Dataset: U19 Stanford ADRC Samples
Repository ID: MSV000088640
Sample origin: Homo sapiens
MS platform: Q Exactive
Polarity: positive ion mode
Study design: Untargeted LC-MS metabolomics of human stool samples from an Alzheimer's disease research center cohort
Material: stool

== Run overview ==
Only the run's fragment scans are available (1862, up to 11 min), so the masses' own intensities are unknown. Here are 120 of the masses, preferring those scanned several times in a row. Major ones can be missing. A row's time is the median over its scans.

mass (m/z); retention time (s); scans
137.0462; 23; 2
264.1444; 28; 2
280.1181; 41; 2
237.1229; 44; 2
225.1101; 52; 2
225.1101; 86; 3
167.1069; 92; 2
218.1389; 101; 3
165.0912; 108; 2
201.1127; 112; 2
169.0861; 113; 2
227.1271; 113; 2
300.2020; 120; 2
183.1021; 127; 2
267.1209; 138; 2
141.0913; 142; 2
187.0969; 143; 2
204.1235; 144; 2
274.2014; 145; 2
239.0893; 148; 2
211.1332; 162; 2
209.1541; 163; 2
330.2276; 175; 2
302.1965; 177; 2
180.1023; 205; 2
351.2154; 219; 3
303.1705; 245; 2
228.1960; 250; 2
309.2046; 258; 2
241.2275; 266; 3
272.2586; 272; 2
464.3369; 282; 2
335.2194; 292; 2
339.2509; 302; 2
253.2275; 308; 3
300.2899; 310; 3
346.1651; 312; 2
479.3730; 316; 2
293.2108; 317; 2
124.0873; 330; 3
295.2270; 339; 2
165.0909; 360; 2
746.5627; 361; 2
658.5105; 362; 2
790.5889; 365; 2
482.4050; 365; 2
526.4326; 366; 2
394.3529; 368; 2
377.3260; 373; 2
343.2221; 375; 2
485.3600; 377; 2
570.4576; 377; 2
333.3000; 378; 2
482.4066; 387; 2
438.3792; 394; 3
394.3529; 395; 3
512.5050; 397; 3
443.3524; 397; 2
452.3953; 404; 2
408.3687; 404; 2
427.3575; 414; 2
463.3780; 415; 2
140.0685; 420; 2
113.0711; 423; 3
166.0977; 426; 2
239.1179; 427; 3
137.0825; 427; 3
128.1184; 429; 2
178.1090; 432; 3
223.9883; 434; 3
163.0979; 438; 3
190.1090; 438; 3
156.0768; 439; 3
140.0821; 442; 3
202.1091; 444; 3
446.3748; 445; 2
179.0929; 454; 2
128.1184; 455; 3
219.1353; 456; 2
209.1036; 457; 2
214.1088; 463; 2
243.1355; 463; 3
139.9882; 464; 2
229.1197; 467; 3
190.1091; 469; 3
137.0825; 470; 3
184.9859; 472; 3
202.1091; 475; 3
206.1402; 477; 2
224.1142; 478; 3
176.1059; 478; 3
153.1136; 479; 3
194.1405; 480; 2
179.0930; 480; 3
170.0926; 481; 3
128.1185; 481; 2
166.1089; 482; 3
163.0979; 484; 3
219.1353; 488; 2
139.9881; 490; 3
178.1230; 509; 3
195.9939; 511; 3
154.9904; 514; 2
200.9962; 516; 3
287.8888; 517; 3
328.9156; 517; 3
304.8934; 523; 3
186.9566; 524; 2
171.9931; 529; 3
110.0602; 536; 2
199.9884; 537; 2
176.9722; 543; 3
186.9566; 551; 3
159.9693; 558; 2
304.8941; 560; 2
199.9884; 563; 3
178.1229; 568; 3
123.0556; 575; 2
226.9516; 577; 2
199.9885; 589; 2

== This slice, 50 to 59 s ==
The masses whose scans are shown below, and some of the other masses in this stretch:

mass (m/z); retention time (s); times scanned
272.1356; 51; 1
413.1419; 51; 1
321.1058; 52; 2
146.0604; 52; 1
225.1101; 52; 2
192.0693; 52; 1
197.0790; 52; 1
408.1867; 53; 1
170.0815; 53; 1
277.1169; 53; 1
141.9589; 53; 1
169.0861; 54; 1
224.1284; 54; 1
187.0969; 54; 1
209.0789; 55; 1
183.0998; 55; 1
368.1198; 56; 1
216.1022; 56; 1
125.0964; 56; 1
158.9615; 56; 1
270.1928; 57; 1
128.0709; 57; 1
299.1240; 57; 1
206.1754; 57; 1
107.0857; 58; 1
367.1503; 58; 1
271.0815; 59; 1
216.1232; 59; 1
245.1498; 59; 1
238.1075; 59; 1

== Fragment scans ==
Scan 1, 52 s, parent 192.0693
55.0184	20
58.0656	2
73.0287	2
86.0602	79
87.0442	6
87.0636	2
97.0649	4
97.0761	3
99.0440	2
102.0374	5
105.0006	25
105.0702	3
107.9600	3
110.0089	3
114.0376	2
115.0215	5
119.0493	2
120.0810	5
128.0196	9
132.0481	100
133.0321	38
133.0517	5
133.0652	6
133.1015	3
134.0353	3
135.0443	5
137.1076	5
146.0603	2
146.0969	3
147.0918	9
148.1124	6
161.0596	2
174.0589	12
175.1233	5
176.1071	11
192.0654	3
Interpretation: Composition C7H14NO3S+; not identified further. Estimated probability 0.99. Likely class: Carboxylic acids and derivatives.
Peaks:
- m/z 55.0184 C3H3O+ (loss of C4H11NO2S)
- m/z 86.0602 C4H8NO+ (loss of C3H6O2S)
- m/z 87.0442 C4H7O2+ (loss of C3H7NOS)
- m/z 102.0374 C4H8NS+ (loss of C3H6O3)
- m/z 105.0006 C3H5O2S+ (loss of C4H9NO)
- m/z 115.0215 C5H7OS+ (loss of C2H7NO2)
- m/z 132.0481 C5H10NOS+ (loss of C2H4O2)
- m/z 133.0321 C5H9O2S+ (loss of C2H5NO)
- m/z 174.0589 C7H12NO2S+ (loss of H2O)

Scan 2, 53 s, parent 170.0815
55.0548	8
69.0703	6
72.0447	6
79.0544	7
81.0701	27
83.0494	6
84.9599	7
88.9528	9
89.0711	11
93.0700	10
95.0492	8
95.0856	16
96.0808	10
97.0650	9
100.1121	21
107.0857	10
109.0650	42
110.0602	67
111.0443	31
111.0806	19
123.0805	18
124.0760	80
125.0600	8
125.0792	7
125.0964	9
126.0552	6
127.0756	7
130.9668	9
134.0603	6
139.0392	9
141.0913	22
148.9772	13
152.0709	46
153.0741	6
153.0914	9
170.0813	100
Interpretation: Composition C8H12NO3+; not identified further. Estimated probability 0.99.
Peaks:
- m/z 55.0548 C4H7+ (loss of C4H5NO3)
- m/z 69.0703 C5H9+ (loss of C3H3NO3)
- m/z 72.0447 C3H6NO+ (loss of C5H6O2)
- m/z 79.0544 C6H7+ (loss of C2H5NO3)
- m/z 81.0701 C6H9+ (loss of C2H3NO3)
- m/z 83.0494 C5H7O+ (loss of C3H5NO2)
- m/z 93.0700 C7H9+ (loss of CH3NO3)
- m/z 95.0492 C6H7O+ (loss of C2H5NO2)
- m/z 95.0856 C7H11+ (loss of CHNO3)
- m/z 96.0808 C6H10N+ (loss of C2H2O3)
- m/z 97.0650 C6H9O+ (loss of C2H3NO2)
- m/z 109.0650 C7H9O+ (loss of CH3NO2)
- m/z 110.0602 C6H8NO+ (loss of C2H4O2)
- m/z 111.0443 C6H7O2+ (loss of C2H5NO)
- m/z 111.0806 C7H11O+ (loss of CHNO2)
- m/z 124.0760 C7H10NO+ (loss of CH2O2)
- m/z 125.0600 C7H9O2+ (loss of CH3NO)
- m/z 126.0552 C6H8NO2+ (loss of C2H4O)
- m/z 127.0756 C7H11O2+ (loss of HNCO)
- m/z 134.0603 C8H8NO+ (loss of 2 H2O)
- m/z 139.0392 C7H7O3+ (loss of CH5N)
- m/z 152.0709 C8H10NO2+ (loss of H2O)
- m/z 170.0813 C8H12NO3+ (precursor)

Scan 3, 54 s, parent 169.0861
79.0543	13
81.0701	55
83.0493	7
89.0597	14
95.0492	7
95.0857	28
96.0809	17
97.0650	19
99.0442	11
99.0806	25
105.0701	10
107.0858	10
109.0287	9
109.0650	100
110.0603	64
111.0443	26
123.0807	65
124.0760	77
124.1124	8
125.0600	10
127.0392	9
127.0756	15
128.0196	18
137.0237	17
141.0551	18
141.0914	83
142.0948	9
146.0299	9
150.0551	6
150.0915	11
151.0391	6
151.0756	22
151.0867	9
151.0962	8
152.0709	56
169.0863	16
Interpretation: Likely formula C9H12O3 ([M+H]+, ion C9H13O3+). Estimated probability 0.86.
Peaks:
- m/z 79.0543 C6H7+ (loss of C3H6O3)
- m/z 81.0701 C6H9+ (loss of C3H4O3)
- m/z 83.0493 C5H7O+ (loss of C4H6O2)
- m/z 89.0597 C4H9O2+ (loss of C5H4O)
- m/z 95.0492 C6H7O+ (loss of C3H6O2)
- m/z 95.0857 C7H11+ (loss of C2H2O3)
- m/z 97.0650 C6H9O+ (loss of C3H4O2)
- m/z 99.0442 C5H7O2+ (loss of C4H6O)
- m/z 99.0806 C6H11O+ (loss of C3H2O2)
- m/z 105.0701 C8H9+ (loss of CH2O2 + H2O)
- m/z 107.0858 C8H11+ (loss of CH2O3)
- m/z 109.0287 C6H5O2+ (loss of C3H8O)
- m/z 109.0650 C7H9O+ (loss of C2H4O2)
- m/z 111.0443 C6H7O2+ (loss of C3H6O)
- m/z 123.0807 C8H11O+ (loss of CH2O2)
- m/z 125.0600 C7H9O2+ (loss of C2H4O)
- m/z 127.0392 C6H7O3+ (loss of C3H6)
- m/z 127.0756 C7H11O2+ (loss of C2H2O)
- m/z 141.0551 C7H9O3+ (loss of C2H4)
- m/z 141.0914 C8H13O2+ (loss of CO)
- m/z 151.0756 C9H11O2+ (loss of H2O)
- m/z 169.0863 C9H13O3+ (precursor)

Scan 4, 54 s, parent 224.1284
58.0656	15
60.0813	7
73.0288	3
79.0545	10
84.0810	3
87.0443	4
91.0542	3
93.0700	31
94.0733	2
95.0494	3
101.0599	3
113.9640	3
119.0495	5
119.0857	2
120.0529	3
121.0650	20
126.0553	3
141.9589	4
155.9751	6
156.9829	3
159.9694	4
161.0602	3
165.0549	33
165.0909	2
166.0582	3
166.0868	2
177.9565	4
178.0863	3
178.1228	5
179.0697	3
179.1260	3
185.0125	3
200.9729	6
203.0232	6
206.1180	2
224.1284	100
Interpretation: Composition C12H18NO3+; not identified further. Estimated probability 1.00.
Peaks:
- m/z 58.0656 C3H8N+ (loss of C9H10O3)
- m/z 60.0813 C3H10N+ (loss of C9H8O3)
- m/z 73.0288 C3H5O2+ (loss of C9H13NO)
- m/z 79.0545 C6H7+ (loss of C6H11NO3)
- m/z 84.0810 C5H10N+ (loss of C7H8O3)
- m/z 87.0443 C4H7O2+ (loss of C8H11NO)
- m/z 91.0542 C7H7+ (loss of C5H11NO3)
- m/z 93.0700 C7H9+ (loss of C5H9NO3)
- m/z 95.0494 C6H7O+ (loss of C6H11NO2)
- m/z 101.0599 C5H9O2+ (loss of C7H9NO)
- m/z 119.0495 C8H7O+ (loss of C4H11NO2)
- m/z 119.0857 C9H11+ (loss of C3H7NO3)
- m/z 121.0650 C8H9O+ (loss of C4H9NO2)
- m/z 126.0553 C6H8NO2+ (loss of C6H10O)
- m/z 161.0602 C10H9O2+
- m/z 165.0549 C9H9O3+ (loss of C3H9N)
- m/z 165.0909 C10H13O2+ (loss of C2H5NO)
- m/z 166.0868 C9H12NO2+ (loss of C3H6O)
- m/z 178.0863 C10H12NO2+ (loss of C2H6O)
- m/z 178.1228 C11H16NO+ (loss of CH2O2)
- m/z 179.0697 C10H11O3+ (loss of C2H7N)
- m/z 206.1180 C12H16NO2+ (loss of H2O)
- m/z 224.1284 C12H18NO3+ (precursor)

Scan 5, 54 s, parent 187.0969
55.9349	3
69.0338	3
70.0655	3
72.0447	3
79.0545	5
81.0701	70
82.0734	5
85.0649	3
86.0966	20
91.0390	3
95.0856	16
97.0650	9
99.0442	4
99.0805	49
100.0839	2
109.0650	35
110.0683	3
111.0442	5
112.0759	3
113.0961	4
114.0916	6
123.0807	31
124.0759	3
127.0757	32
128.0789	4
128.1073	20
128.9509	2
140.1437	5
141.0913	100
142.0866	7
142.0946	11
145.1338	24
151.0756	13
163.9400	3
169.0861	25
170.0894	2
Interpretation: Precursor ion composition C9H15O4+; no structure assigned.
Peaks:
- m/z 79.0545 C6H7+ (loss of C3H8O4)
- m/z 81.0701 C6H9+ (loss of C3H6O4)
- m/z 95.0856 C7H11+ (loss of C2H4O4)
- m/z 97.0650 C6H9O+ (loss of C3H6O3)
- m/z 99.0442 C5H7O2+ (loss of C4H8O2)
- m/z 99.0805 C6H11O+ (loss of C3H4O3)
- m/z 109.0650 C7H9O+ (loss of C2H6O3)
- m/z 111.0442 C6H7O2+ (loss of C3H8O2)
- m/z 123.0807 C8H11O+ (loss of CH2O2 + H2O)
- m/z 127.0757 C7H11O2+ (loss of C2H4O2)
- m/z 141.0913 C8H13O2+ (loss of CH2O2)
- m/z 151.0756 C9H11O2+ (loss of 2 H2O)
- m/z 169.0861 C9H13O3+ (loss of H2O)

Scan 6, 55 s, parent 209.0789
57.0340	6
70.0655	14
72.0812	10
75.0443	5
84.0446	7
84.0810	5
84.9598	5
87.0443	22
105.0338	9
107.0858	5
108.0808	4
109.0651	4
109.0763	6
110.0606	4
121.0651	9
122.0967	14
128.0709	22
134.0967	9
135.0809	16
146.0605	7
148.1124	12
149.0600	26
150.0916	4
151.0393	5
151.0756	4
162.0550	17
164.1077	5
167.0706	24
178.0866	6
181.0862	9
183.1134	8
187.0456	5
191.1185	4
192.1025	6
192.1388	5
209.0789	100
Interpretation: Low-mass fragments fit 128.0709 C6H10NO2+, 109.0651 C7H9O+, 107.0858 C8H11+, 87.0443 C4H7O2+, 84.0446 C4H6NO+, 75.0443 C3H7O2+, 72.0812 C4H10N+, 70.0655 C4H8N+, 57.0340 C3H5O+.

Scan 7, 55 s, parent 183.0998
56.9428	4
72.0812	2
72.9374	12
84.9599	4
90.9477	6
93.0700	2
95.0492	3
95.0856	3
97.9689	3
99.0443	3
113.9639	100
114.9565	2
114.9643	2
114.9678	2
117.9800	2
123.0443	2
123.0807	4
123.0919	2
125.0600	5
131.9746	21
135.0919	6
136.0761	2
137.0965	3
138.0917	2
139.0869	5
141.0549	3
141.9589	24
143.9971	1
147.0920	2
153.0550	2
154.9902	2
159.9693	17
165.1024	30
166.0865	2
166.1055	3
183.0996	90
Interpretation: Reads as inorganic or metal-containing ion. Estimated probability 0.80.

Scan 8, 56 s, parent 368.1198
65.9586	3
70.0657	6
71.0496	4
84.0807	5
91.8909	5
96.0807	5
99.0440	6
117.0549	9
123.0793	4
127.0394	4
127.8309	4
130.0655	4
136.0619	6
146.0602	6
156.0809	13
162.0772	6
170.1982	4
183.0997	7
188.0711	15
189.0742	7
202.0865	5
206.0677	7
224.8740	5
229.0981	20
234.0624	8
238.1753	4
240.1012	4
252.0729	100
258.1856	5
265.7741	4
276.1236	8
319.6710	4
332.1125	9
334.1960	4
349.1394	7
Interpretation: Likely formula C14H17N5O7 ([M+H]+, ion C14H18N5O7+). Estimated probability 0.81. Likely class: Purine nucleosides. A better scan would help confirm this.
Ranked candidates for C14H17N5O7 [M+H]+:
- O=C(O)CC(Nc1ncnc2c1ncn2C1CC(O)C(CO)O1)C(=O)O (in silico): 0.17
- other: 0.83
Peaks:
- m/z 70.0657 C4H8N+
- m/z 71.0496 C4H7O+
- m/z 84.0807 C5H10N+
- m/z 96.0807 C6H10N+
- m/z 99.0440 C5H7O2+
- m/z 117.0549 C5H9O3+
- m/z 127.0394 C6H7O3+
- m/z 130.0655 C9H8N+
- m/z 136.0619 C5H6N5+
- m/z 146.0602 C9H8NO+
- m/z 156.0809 C11H10N+
- m/z 188.0711 C11H10NO2+ (loss of C3H8N4O5)
- m/z 202.0865 C12H12NO2+ (loss of C2H6N4O5)
- m/z 206.0677 C8H8N5O2+ (loss of C6H10O5)
- m/z 229.0981 C13H13N2O2+ (loss of CH5N3O5)
- m/z 234.0624 C9H8N5O3+ (loss of C5H10O4)
- m/z 252.0729 C9H10N5O4+ (loss of C5H8O3)

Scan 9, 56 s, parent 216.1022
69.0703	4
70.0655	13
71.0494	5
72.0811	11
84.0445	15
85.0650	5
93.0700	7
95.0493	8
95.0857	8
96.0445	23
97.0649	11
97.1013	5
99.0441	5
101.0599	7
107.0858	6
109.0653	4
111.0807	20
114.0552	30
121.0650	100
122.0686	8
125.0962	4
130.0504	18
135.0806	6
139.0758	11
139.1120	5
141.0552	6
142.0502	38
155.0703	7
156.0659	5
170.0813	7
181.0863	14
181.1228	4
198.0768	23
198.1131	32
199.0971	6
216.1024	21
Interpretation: Likely formula C13H13NO2 ([M+H]+, ion C13H14NO2+). A better scan would help confirm this. Estimated probability 0.77.
Peaks:
- m/z 69.0703 C5H9+ (loss of C8H5NO2)
- m/z 70.0655 C4H8N+ (loss of C9H6O2)
- m/z 71.0494 C4H7O+ (loss of C9H7NO)
- m/z 84.0445 C4H6NO+ (loss of C9H8O)
- m/z 85.0650 C5H9O+ (loss of C8H5NO)
- m/z 93.0700 C7H9+ (loss of C6H5NO2)
- m/z 95.0493 C6H7O+ (loss of C7H7NO)
- m/z 95.0857 C7H11+ (loss of C6H3NO2)
- m/z 96.0445 C5H6NO+ (loss of C8H8O)
- m/z 97.0649 C6H9O+ (loss of C7H5NO)
- m/z 99.0441 C5H7O2+ (loss of C8H7N)
- m/z 101.0599 C5H9O2+ (loss of C8H5N)
- m/z 107.0858 C8H11+ (loss of C5H3NO2)
- m/z 111.0807 C7H11O+ (loss of C6H3NO)
- m/z 114.0552 C5H8NO2+ (loss of C8H6)
- m/z 121.0650 C8H9O+ (loss of C5H5NO)
- m/z 135.0806 C9H11O+ (loss of C4H3NO)
- m/z 139.0758 C8H11O2+ (loss of C5H3N)
- m/z 216.1024 C13H14NO2+ (precursor)

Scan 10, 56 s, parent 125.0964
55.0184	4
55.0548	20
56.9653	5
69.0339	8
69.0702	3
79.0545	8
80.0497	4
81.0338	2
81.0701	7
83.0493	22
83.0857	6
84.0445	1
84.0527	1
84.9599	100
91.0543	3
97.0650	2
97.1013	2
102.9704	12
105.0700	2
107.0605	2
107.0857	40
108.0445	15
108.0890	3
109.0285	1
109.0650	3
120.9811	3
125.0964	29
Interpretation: Likely formula C8H12O ([M+H]+, ion C8H13O+). Much of the strong signal is not assigned to this ion.

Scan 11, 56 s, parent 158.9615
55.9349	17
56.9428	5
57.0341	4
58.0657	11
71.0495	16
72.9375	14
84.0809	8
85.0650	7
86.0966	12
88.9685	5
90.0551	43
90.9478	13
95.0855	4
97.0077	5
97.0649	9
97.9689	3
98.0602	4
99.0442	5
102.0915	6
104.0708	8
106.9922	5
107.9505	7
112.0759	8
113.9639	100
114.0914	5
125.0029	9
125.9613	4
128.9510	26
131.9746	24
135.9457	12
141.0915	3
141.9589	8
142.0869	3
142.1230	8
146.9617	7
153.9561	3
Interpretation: Reads as salt cluster ion. Estimated probability 0.96.

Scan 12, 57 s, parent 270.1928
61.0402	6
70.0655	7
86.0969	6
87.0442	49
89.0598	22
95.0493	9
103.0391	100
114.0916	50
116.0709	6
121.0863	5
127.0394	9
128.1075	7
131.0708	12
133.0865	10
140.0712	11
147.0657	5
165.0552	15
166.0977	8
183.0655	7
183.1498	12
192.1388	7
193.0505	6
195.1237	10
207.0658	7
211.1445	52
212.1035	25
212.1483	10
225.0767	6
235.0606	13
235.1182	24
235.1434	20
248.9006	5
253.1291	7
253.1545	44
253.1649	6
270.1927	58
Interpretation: Best ion formula, uncertain: C12H24N5O2+. A better scan would help confirm this.

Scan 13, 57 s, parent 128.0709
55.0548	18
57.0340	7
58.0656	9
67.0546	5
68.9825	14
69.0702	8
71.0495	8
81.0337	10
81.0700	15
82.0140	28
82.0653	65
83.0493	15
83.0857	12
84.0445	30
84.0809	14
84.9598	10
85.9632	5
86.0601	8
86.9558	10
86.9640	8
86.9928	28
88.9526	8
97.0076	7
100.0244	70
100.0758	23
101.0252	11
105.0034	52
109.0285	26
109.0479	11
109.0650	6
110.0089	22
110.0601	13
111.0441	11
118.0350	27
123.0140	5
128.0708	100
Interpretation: Composition C6H10NO2+; not identified further.

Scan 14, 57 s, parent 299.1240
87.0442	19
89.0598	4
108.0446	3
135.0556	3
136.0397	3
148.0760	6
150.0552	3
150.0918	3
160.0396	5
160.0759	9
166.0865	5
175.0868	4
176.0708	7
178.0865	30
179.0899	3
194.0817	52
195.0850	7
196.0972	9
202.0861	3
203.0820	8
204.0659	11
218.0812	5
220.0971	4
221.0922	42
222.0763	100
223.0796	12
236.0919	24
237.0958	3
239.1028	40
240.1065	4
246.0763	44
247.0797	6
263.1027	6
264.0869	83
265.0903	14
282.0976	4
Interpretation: Composition C13H19N2O6+; not identified further. Estimated probability 0.94.
Peaks:
- m/z 87.0442 C4H7O2+
- m/z 148.0760 C9H10NO+ (loss of C4H9NO5)
- m/z 160.0396 C9H6NO2+
- m/z 160.0759 C10H10NO+ (loss of C3H9NO5)
- m/z 166.0865 C9H12NO2+ (loss of C4H7NO4)
- m/z 175.0868 C10H11N2O+ (loss of C3H8O5)
- m/z 176.0708 C10H10NO2+ (loss of C3H9NO4)
- m/z 178.0865 C10H12NO2+ (loss of C3H7NO4)
- m/z 194.0817 C10H12NO3+ (loss of C3H7NO3)
- m/z 196.0972 C10H14NO3+ (loss of C3H5NO3)
- m/z 203.0820 C11H11N2O2+
- m/z 204.0659 C11H10NO3+
- m/z 218.0812 C12H12NO3+
- m/z 220.0971 C12H14NO3+ (loss of CH5NO3)
- m/z 221.0922 C11H13N2O3+ (loss of C2H6O3)
- m/z 222.0763 C11H12NO4+ (loss of C2H7NO2)
- m/z 236.0919 C12H14NO4+ (loss of CH5NO2)
- m/z 239.1028 C11H15N2O4+ (loss of C2H4O2)
- m/z 246.0763 C13H12NO4+ (loss of 2 H2O + NH3)
- m/z 263.1027 C13H15N2O4+ (loss of 2 H2O)
- m/z 264.0869 C13H14NO5+ (loss of H2O + NH3)

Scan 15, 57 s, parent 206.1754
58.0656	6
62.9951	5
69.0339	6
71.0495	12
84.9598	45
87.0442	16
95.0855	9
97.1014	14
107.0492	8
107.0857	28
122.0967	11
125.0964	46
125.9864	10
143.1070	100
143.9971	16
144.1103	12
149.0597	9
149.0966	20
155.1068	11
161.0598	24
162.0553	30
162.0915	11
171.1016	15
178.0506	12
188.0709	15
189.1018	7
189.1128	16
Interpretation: Likely formula C10H20O3 ([M+NH4]+, ion C10H24NO3+). Estimated probability 0.86.
Peaks:
- m/z 69.0339 C4H5O+
- m/z 71.0495 C4H7O+
- m/z 87.0442 C4H7O2+
- m/z 95.0855 C7H11+
- m/z 97.1014 C7H13+
- m/z 107.0857 C8H11+
- m/z 125.0964 C8H13O+
- m/z 143.1070 C8H15O2+

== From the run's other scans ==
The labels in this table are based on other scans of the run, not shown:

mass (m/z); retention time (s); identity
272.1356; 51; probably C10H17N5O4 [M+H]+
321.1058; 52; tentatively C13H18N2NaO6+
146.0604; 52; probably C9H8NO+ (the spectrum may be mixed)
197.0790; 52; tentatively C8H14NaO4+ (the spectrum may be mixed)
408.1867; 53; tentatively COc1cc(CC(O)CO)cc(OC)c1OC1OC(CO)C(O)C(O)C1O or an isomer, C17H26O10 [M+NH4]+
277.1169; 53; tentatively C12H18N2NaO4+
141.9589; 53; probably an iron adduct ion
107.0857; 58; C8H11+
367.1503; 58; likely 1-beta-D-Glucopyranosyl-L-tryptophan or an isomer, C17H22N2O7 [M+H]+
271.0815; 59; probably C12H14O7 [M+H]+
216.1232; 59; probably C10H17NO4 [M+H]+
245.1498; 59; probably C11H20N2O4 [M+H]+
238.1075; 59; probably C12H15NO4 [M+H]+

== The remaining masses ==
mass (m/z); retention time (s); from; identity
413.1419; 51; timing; probably [M+Na]+ of the molecule that gives 408.1867 (tentatively COc1cc(CC(O)CO)cc(OC)c1OC1OC(CO)C(O)C(O)C1O or an isomer)
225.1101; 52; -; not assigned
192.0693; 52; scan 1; C7H14NO3S+
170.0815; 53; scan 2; C8H12NO3+
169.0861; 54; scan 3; probably C9H12O3 [M+H]+
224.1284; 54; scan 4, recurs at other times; C12H18NO3+ (perhaps background, or a peak's tail)
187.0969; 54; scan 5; C9H15O4+
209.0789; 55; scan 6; not assigned
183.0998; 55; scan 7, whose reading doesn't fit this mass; not assigned
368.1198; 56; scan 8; probably C14H17N5O7 [M+H]+
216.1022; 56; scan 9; probably C13H13NO2 [M+H]+
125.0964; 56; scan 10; probably C8H12O [M+H]+ (the spectrum may be mixed)
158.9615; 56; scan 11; probably a salt cluster ion
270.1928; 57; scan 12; tentatively C12H24N5O2+
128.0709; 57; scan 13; probably C6H10NO2+
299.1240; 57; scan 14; C13H19N2O6+
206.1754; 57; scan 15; probably C10H20O3 [M+NH4]+

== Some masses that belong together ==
- At 53 s, 2 masses probably come from one molecule, tentatively COc1cc(CC(O)CO)cc(OC)c1OC1OC(CO)C(O)C(O)C1O or an isomer (C17H26O10): 408.1867 [M+NH4]+ and 413.1419 [M+Na]+.